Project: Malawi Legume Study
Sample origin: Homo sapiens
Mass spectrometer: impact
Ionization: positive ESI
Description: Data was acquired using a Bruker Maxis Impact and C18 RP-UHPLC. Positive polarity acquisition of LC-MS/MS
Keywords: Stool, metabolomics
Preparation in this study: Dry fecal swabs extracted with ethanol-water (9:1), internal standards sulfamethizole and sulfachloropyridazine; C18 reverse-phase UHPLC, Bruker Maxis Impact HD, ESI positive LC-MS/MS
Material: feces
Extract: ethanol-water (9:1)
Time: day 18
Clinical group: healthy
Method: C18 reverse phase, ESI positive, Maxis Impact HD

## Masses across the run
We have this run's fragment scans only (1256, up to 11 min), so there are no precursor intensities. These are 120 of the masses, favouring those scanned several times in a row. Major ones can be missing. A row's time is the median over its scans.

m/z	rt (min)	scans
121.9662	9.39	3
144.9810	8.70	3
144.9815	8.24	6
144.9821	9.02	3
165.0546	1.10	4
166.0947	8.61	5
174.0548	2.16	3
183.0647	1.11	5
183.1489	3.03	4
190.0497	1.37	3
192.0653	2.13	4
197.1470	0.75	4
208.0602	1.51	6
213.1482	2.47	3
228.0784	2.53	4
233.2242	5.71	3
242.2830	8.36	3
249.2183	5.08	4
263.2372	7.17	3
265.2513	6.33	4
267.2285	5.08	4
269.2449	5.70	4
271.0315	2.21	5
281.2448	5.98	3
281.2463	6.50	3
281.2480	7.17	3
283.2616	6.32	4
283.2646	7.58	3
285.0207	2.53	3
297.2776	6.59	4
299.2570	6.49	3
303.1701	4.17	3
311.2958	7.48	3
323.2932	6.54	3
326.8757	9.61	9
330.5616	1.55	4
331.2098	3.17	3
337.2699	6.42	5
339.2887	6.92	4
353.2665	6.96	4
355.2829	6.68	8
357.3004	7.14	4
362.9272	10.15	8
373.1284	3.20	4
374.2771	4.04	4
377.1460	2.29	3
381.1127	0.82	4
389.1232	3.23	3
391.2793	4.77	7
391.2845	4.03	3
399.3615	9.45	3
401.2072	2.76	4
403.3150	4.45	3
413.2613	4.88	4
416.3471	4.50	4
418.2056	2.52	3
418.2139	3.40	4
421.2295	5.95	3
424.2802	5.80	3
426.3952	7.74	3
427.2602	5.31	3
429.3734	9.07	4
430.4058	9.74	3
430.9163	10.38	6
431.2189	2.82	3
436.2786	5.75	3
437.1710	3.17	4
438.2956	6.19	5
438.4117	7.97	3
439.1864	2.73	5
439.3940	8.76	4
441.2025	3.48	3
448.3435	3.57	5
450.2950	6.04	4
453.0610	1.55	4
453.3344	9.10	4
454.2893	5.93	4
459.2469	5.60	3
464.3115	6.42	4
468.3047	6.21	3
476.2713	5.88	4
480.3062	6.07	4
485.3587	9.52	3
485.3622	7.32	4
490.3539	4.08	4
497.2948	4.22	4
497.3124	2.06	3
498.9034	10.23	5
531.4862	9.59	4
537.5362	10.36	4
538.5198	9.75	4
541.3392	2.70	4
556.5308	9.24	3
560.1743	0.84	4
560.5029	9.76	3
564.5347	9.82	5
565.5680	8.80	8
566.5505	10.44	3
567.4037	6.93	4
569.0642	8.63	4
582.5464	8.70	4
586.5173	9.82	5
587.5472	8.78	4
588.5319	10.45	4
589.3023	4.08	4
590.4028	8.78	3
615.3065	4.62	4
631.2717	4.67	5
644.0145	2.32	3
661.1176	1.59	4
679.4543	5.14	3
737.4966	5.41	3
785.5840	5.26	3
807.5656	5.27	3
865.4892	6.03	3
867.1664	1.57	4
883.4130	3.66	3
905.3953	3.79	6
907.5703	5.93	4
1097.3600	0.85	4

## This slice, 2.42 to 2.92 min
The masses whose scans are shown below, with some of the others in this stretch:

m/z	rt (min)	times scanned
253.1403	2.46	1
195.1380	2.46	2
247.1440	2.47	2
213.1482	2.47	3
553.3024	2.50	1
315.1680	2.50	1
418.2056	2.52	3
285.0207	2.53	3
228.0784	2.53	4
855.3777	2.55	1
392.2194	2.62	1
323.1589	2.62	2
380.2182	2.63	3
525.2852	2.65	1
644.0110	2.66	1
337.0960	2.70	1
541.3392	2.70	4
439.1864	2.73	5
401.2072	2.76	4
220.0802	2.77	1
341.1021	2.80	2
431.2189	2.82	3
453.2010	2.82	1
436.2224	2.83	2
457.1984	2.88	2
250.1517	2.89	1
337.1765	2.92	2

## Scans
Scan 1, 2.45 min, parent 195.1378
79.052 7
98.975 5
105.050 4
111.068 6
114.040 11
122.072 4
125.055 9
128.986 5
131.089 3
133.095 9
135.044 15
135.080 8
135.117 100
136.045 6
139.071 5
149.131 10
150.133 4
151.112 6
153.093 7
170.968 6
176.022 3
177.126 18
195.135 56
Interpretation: Precursor loses C2H4O2 to 135.117. Ranked ion formulas (unconfirmed): C12H19O2+, score 0.89. If C12H19O2+: peaks explained: 151.112 C10H15O+, 149.131 C11H17+, 135.117 C10H15+, 135.080 C9H11O+.

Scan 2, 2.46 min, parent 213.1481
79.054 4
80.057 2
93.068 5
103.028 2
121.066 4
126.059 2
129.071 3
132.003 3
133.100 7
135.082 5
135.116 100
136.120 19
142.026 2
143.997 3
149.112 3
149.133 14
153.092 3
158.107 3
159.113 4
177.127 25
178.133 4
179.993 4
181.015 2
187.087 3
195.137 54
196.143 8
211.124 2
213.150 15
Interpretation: C12H21O3+; most likely C12H20O3 as [M+H]+. No structure assigned.
Ranked candidates for C12H20O3 [M+H]+:
cucurbic acid, CCC=CCC1C(O)CCC1CC(=O)O: 0.49
CCC=CCC1CCC(O)C1CC(=O)O: 0.04
CCCCCC12OC(=O)CC1CCC2O: 0.03
not listed: 0.44
Peak assignments:
79.054: C6H7+ (C6H14O3 lost)
133.100: C10H13+
135.116: C10H15+ (C2H6O3 lost)
149.133: C11H17+ (CH2O2 + H2O lost)
177.127: C12H17O+ (2 H2O lost)
195.137: C12H19O2+ (H2O lost)
213.150: C12H21O3+ (precursor)

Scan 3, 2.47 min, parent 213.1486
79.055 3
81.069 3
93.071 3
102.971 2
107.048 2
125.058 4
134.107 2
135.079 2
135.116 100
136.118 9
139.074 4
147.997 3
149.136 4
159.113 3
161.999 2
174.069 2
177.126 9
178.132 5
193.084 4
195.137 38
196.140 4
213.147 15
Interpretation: C12H21O3+; most likely C12H20O3 as [M+H]+. No structure assigned.
Ranked candidates for C12H20O3 [M+H]+:
cucurbic acid, CCC=CCC1C(O)CCC1CC(=O)O: 0.49
CCC=CCC1CCC(O)C1CC(=O)O: 0.04
CCCCCC12OC(=O)CC1CCC2O: 0.03
not listed: 0.44
Peak assignments:
135.116: C10H15+ (C2H6O3 lost)
177.126: C12H17O+ (2 H2O lost)
195.137: C12H19O2+ (H2O lost)
213.147: C12H21O3+ (precursor)

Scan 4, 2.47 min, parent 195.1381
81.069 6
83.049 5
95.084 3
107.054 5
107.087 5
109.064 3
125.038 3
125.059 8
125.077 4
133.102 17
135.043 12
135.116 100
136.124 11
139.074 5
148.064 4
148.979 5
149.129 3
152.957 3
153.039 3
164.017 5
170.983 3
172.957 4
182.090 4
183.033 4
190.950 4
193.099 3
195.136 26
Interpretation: Elutes with scan 2, and together they fit one molecule, C12H20O3, as [M+H]+ there and [M+H-H2O]+ here. That would make the ion C12H19O2+.
Peak assignments:
81.069: C6H9+ (C6H10O2 lost)
83.049: C5H7O+ (C7H12O lost)
125.059: C7H9O2+ (C5H10 lost)
133.102: C10H13+ (C2H6O2 lost)
135.116: C10H15+ (C2H4O2 lost)
195.136: C12H19O2+ (precursor)

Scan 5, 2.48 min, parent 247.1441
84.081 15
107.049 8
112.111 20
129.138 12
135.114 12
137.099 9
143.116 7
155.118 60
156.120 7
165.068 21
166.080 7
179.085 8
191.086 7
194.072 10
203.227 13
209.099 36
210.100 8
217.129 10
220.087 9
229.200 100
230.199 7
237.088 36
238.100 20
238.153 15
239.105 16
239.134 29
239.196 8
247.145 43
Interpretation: Tentative composition C14H19N2O2+. This scan alone may not settle the call. Some main peaks are unassigned, so the spectrum may be mixed.

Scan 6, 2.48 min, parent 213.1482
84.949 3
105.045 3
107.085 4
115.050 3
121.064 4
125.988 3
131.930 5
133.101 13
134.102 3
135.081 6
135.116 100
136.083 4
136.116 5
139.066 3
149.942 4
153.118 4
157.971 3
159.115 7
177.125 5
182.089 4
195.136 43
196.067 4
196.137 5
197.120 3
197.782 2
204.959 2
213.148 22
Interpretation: C12H21O3+; most likely C12H20O3 as [M+H]+. No structure assigned. This scan alone may not settle the call.
Ranked candidates for C12H20O3 [M+H]+:
cucurbic acid, CCC=CCC1C(O)CCC1CC(=O)O: 0.44
CCC=CCC1CCC(O)C1CC(=O)O: 0.04
CCCCCC12OC(=O)CC1CCC2O: 0.03
not listed: 0.49
Peak assignments:
107.085: C8H11+ (C4H10O3 lost)
133.101: C10H13+
135.081: C9H11O+
135.116: C10H15+ (C2H6O3 lost)
213.148: C12H21O3+ (precursor)

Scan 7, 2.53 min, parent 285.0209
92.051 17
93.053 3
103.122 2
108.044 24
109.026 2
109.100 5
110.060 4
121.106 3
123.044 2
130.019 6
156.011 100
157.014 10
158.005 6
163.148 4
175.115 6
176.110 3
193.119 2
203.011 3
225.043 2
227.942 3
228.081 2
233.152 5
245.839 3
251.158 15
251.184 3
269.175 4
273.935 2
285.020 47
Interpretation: [M+H]+ of C10H9ClN4O2S; best candidate, uncertain: Sulfachloropyridazine, Nc1ccc(S(=O)(=O)Nc2ccc(Cl)nn2)cc1. This scan alone may not settle the call.
Ranked candidates for C10H9ClN4O2S [M+H]+:
Sulfachloropyridazine, Nc1ccc(S(=O)(=O)Nc2ccc(Cl)nn2)cc1: 0.54
Sulfaclozine, Nc1ccc(S(=O)(=O)Nc2cncc(Cl)n2)cc1: 0.33
sulfachlorpyrazine, Nc1ccc(S(=O)(=O)Nc2cnc(Cl)cn2)cc1: 0.03
not listed: 0.10
Peak assignments:
108.044: C6H6NO+ (C4H4ClN3OS lost)
156.011: C6H6NO2S+ (C4H4ClN3 lost)
285.020: C10H10ClN4O2S+ (precursor)

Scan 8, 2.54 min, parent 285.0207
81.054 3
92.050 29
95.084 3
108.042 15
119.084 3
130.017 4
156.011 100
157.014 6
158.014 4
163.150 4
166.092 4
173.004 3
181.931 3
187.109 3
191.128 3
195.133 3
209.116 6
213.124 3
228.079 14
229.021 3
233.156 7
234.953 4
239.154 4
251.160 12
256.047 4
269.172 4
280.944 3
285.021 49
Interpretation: [M+H]+ of C10H9ClN4O2S; best candidate, uncertain: Sulfachloropyridazine, Nc1ccc(S(=O)(=O)Nc2ccc(Cl)nn2)cc1. This scan alone may not settle the call.
Ranked candidates for C10H9ClN4O2S [M+H]+:
Sulfachloropyridazine, Nc1ccc(S(=O)(=O)Nc2ccc(Cl)nn2)cc1: 0.54
Sulfaclozine, Nc1ccc(S(=O)(=O)Nc2cncc(Cl)n2)cc1: 0.33
sulfachlorpyrazine, Nc1ccc(S(=O)(=O)Nc2cnc(Cl)cn2)cc1: 0.03
not listed: 0.10
Peak assignments:
92.050: C6H6N+ (C4H4ClN3O2S lost)
130.017: C4H5ClN3+ (C6H5NO2S lost)
156.011: C6H6NO2S+ (C4H4ClN3 lost)
285.021: C10H10ClN4O2S+ (precursor)

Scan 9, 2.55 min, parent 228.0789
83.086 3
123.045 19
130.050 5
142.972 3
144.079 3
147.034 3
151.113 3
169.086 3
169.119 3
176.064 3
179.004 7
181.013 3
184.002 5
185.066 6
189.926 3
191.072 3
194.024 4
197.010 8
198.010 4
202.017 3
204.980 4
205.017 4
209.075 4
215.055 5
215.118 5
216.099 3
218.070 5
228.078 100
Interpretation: By mass alone: 151.113 C10H15O+, 123.045 C7H7O2+, 83.086 C6H11+.

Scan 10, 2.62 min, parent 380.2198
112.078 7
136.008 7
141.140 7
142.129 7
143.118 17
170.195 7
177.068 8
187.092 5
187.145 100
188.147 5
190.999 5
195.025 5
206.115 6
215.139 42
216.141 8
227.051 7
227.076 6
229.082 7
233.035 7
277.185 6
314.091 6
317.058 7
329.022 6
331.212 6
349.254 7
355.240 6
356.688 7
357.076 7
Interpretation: C19H30N3O5+; most likely C19H29N3O5 as [M+H]+. No structure assigned. This scan alone may not settle the call.
Ranked candidates for C19H29N3O5 [M+H]+:
Thr-Ile-Phe, CCC(C)C(NC(=O)C(N)C(C)O)C(=O)NC(Cc1ccccc1)C(=O)O: 0.14
Thr-Leu-Phe, CC(C)CC(NC(=O)C(N)C(C)O)C(=O)NC(Cc1ccccc1)C(=O)O: 0.06
Ile-Thr-Phe, CCC(C)C(N)C(=O)NC(C(=O)NC(Cc1ccccc1)C(=O)O)C(C)O: 0.03
not listed: 0.77
Peak assignments:
143.118: C7H15N2O+
187.145: C9H19N2O2+ (C10H11NO3 lost)
215.139: C10H19N2O3+ (C9H11NO2 lost)
229.082: C9H13N2O5+ (C10H17N lost)

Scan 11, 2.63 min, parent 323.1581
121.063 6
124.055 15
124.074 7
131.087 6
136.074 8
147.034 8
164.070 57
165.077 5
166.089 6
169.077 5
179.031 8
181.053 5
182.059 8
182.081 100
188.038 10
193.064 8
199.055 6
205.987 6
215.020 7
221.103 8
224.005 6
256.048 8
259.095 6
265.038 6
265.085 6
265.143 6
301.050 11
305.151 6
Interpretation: Tentative composition C16H23N2O5+. This scan alone may not settle the call.
Peak assignments:
131.087: C10H11+ (C6H12N2O5 lost)
164.070: C9H10NO2+ (C7H13NO3 lost)
169.077: C11H9N2+
182.081: C9H12NO3+ (C7H11NO2 lost)
193.064: C14H9O+
259.095: C15H15O4+
265.143: C15H21O4+ (CH2N2O lost)
305.151: C16H21N2O4+ (H2O lost)

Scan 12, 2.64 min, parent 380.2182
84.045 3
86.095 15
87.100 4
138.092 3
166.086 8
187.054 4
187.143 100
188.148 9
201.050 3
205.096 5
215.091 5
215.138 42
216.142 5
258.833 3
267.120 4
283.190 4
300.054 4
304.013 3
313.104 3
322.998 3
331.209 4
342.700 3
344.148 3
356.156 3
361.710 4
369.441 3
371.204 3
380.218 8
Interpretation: C19H30N3O5+; most likely C19H29N3O5 as [M+H]+. No structure assigned. This scan alone may not settle the call.
Ranked candidates for C19H29N3O5 [M+H]+:
Thr-Ile-Phe, CCC(C)C(NC(=O)C(N)C(C)O)C(=O)NC(Cc1ccccc1)C(=O)O: 0.14
Thr-Leu-Phe, CC(C)CC(NC(=O)C(N)C(C)O)C(=O)NC(Cc1ccccc1)C(=O)O: 0.06
Ile-Thr-Phe, CCC(C)C(N)C(=O)NC(C(=O)NC(Cc1ccccc1)C(=O)O)C(C)O: 0.03
not listed: 0.77
Peak assignments:
86.095: C5H12N+
166.086: C9H12NO2+
187.143: C9H19N2O2+ (C10H11NO3 lost)
205.096: C11H13N2O2+ (C8H17NO3 lost)
215.091: C10H15O5+ (C9H15N3 lost)
215.138: C10H19N2O3+ (C9H11NO2 lost)
380.218: C19H30N3O5+ (precursor)

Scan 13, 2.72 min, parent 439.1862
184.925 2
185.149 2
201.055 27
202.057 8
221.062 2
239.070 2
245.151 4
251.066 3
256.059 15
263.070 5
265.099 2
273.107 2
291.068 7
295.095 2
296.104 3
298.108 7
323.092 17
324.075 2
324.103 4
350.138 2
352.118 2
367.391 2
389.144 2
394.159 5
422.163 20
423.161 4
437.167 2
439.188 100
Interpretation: The ion is C24H27N2O6+.
Peak assignments:
201.055: C12H9O3+
239.070: C15H11O3+
251.066: C11H11N2O5+ (C13H16O lost)
256.059: C14H10NO4+ (C10H17NO2 lost)
263.070: C17H11O3+ (C7H16N2O3 lost)
265.099: C16H13N2O2+ (C8H14O4 lost)
273.107: C11H17N2O6+ (C13H10 lost)
295.095: C18H15O4+ (C6H12N2O2 lost)
298.108: C17H16NO4+ (C7H11NO2 lost)
323.092: C19H15O5+ (C5H12N2O lost)
324.103: C22H14NO2+
350.138: C21H20NO4+ (C3H7NO2 lost)
352.118: C20H18NO5+ (C4H9NO lost)
422.163: C24H24NO6+ (NH3 lost)
439.188: C24H27N2O6+ (precursor)

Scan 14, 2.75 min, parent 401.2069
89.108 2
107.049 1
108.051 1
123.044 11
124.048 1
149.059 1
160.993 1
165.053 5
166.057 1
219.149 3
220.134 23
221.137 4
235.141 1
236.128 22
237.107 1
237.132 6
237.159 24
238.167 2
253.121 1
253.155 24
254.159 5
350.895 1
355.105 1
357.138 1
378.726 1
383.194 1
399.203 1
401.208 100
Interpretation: C22H29N2O5+; most likely C22H28N2O5 as [M+H]+. No structure assigned.
Ranked candidates for C22H28N2O5 [M+H]+:
O=C(CCc1ccc(O)cc1)NCCCCNC(=O)CCc1ccc(O)c(O)c1 (in silico): 0.22
not listed: 0.78
Peak assignments:
89.108: C4H13N2+
107.049: C7H7O+
123.044: C7H7O2+
219.149: C13H19N2O+ (C9H10O4 lost)
220.134: C13H18NO2+ (C9H11NO3 lost)
236.128: C13H18NO3+ (C9H11NO2 lost)
237.159: C13H21N2O2+ (C9H8O3 lost)
253.155: C13H21N2O3+ (C9H8O2 lost)

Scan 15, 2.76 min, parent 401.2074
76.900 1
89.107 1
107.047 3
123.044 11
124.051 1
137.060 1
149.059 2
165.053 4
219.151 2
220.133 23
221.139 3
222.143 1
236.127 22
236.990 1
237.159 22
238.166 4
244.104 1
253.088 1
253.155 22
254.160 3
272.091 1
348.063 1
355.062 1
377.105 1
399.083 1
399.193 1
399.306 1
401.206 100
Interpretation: C22H29N2O5+; most likely C22H28N2O5 as [M+H]+. No structure assigned.
Ranked candidates for C22H28N2O5 [M+H]+:
O=C(CCc1ccc(O)cc1)NCCCCNC(=O)CCc1ccc(O)c(O)c1 (in silico): 0.22
not listed: 0.78
Peak assignments:
123.044: C7H7O2+
149.059: C9H9O2+
220.133: C13H18NO2+ (C9H11NO3 lost)
236.127: C13H18NO3+ (C9H11NO2 lost)
237.159: C13H21N2O2+ (C9H8O3 lost)
253.155: C13H21N2O3+ (C9H8O2 lost)
401.206: C22H29N2O5+ (precursor)

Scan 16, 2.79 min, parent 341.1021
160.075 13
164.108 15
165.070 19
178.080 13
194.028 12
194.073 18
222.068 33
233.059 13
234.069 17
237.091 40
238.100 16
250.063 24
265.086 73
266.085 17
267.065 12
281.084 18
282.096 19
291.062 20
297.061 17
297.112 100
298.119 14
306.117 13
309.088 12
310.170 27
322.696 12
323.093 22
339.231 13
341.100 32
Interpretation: The ion is C19H17O6+.
Peak assignments:
165.070: C13H9+ (C6H8O6 lost)
233.059: C16H9O2+ (C3H8O4 lost)
237.091: C16H13O2+ (C3H4O4 lost)
265.086: C17H13O3+ (C2H4O3 lost)
267.065: C16H11O4+ (C3H6O2 lost)
297.112: C18H17O4+ (CO2 lost)
323.093: C19H15O5+ (H2O lost)
341.100: C19H17O6+ (precursor)

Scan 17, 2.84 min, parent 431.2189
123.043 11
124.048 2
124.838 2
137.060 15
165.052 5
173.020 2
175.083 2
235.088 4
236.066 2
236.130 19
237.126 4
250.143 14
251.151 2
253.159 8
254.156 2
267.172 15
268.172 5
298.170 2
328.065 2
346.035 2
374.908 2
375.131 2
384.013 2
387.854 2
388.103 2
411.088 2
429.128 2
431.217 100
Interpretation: C23H31N2O6+; most likely C23H30N2O6 as [M+H]+. No structure assigned.
Ranked candidates for C23H30N2O6 [M+H]+:
COc1cc(CCC(=O)NCCCCNC(=O)CCc2ccc(O)c(O)c2)ccc1O (in silico): 0.19
COc1ccc(CCC(=O)NCCCCNC(=O)CCc2ccc(O)c(O)c2)cc1O (in silico): 0.04
not listed: 0.77
Peak assignments:
137.060: C8H9O2+
173.020: C5H5N2O5+
235.088: C15H11N2O+
237.126: C17H17O+ (C6H14N2O5 lost)
250.143: C14H20NO3+ (C9H11NO3 lost)
251.151: C11H23O6+ (C12H8N2 lost)
253.159: C18H21O+ (C5H10N2O5 lost)
267.172: C14H23N2O3+ (C9H8O3 lost)
431.217: C23H31N2O6+ (precursor)

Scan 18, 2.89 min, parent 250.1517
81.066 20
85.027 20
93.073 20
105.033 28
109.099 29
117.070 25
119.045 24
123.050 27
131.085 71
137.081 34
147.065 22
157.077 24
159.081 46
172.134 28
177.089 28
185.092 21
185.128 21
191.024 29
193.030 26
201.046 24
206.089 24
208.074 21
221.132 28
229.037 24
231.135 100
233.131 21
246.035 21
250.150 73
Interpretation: Unassigned.

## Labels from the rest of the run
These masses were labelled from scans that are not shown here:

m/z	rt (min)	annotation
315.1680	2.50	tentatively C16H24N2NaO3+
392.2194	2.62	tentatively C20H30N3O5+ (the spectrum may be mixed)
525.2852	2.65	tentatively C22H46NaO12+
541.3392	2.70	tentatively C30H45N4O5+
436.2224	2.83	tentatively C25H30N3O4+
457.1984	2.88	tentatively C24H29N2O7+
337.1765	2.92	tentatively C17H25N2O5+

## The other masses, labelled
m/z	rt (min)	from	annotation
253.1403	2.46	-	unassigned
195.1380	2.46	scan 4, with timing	probably [M+H-H2O]+ of the molecule that gives 213.1482 (C12H20O3)
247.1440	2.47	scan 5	tentatively C14H19N2O2+ (the spectrum may be mixed)
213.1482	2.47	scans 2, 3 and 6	probably C12H20O3 [M+H]+
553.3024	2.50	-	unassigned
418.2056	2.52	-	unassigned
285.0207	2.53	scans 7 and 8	tentatively Sulfachloropyridazine, C10H9ClN4O2S [M+H]+, often an added standard
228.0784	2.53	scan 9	unassigned
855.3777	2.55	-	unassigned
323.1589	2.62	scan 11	tentatively C16H23N2O5+
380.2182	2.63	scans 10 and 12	probably C19H29N3O5 [M+H]+
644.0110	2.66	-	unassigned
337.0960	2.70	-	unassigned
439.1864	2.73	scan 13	C24H27N2O6+
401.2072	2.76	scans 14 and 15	probably C22H28N2O5 [M+H]+
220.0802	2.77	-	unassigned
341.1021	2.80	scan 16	C19H17O6+
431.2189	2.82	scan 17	probably C23H30N2O6 [M+H]+
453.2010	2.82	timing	probably [M+Na]+ of the molecule that gives 431.2189 (C23H30N2O6)
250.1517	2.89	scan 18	unassigned

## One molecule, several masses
- At 2.47 min, 2 masses probably come from one molecule, C12H20O3: 213.1482 [M+H]+ and 195.1380 [M+H-H2O]+.
- At 2.82 min, 2 masses probably come from one molecule, C23H30N2O6: 431.2189 [M+H]+ and 453.2010 [M+Na]+.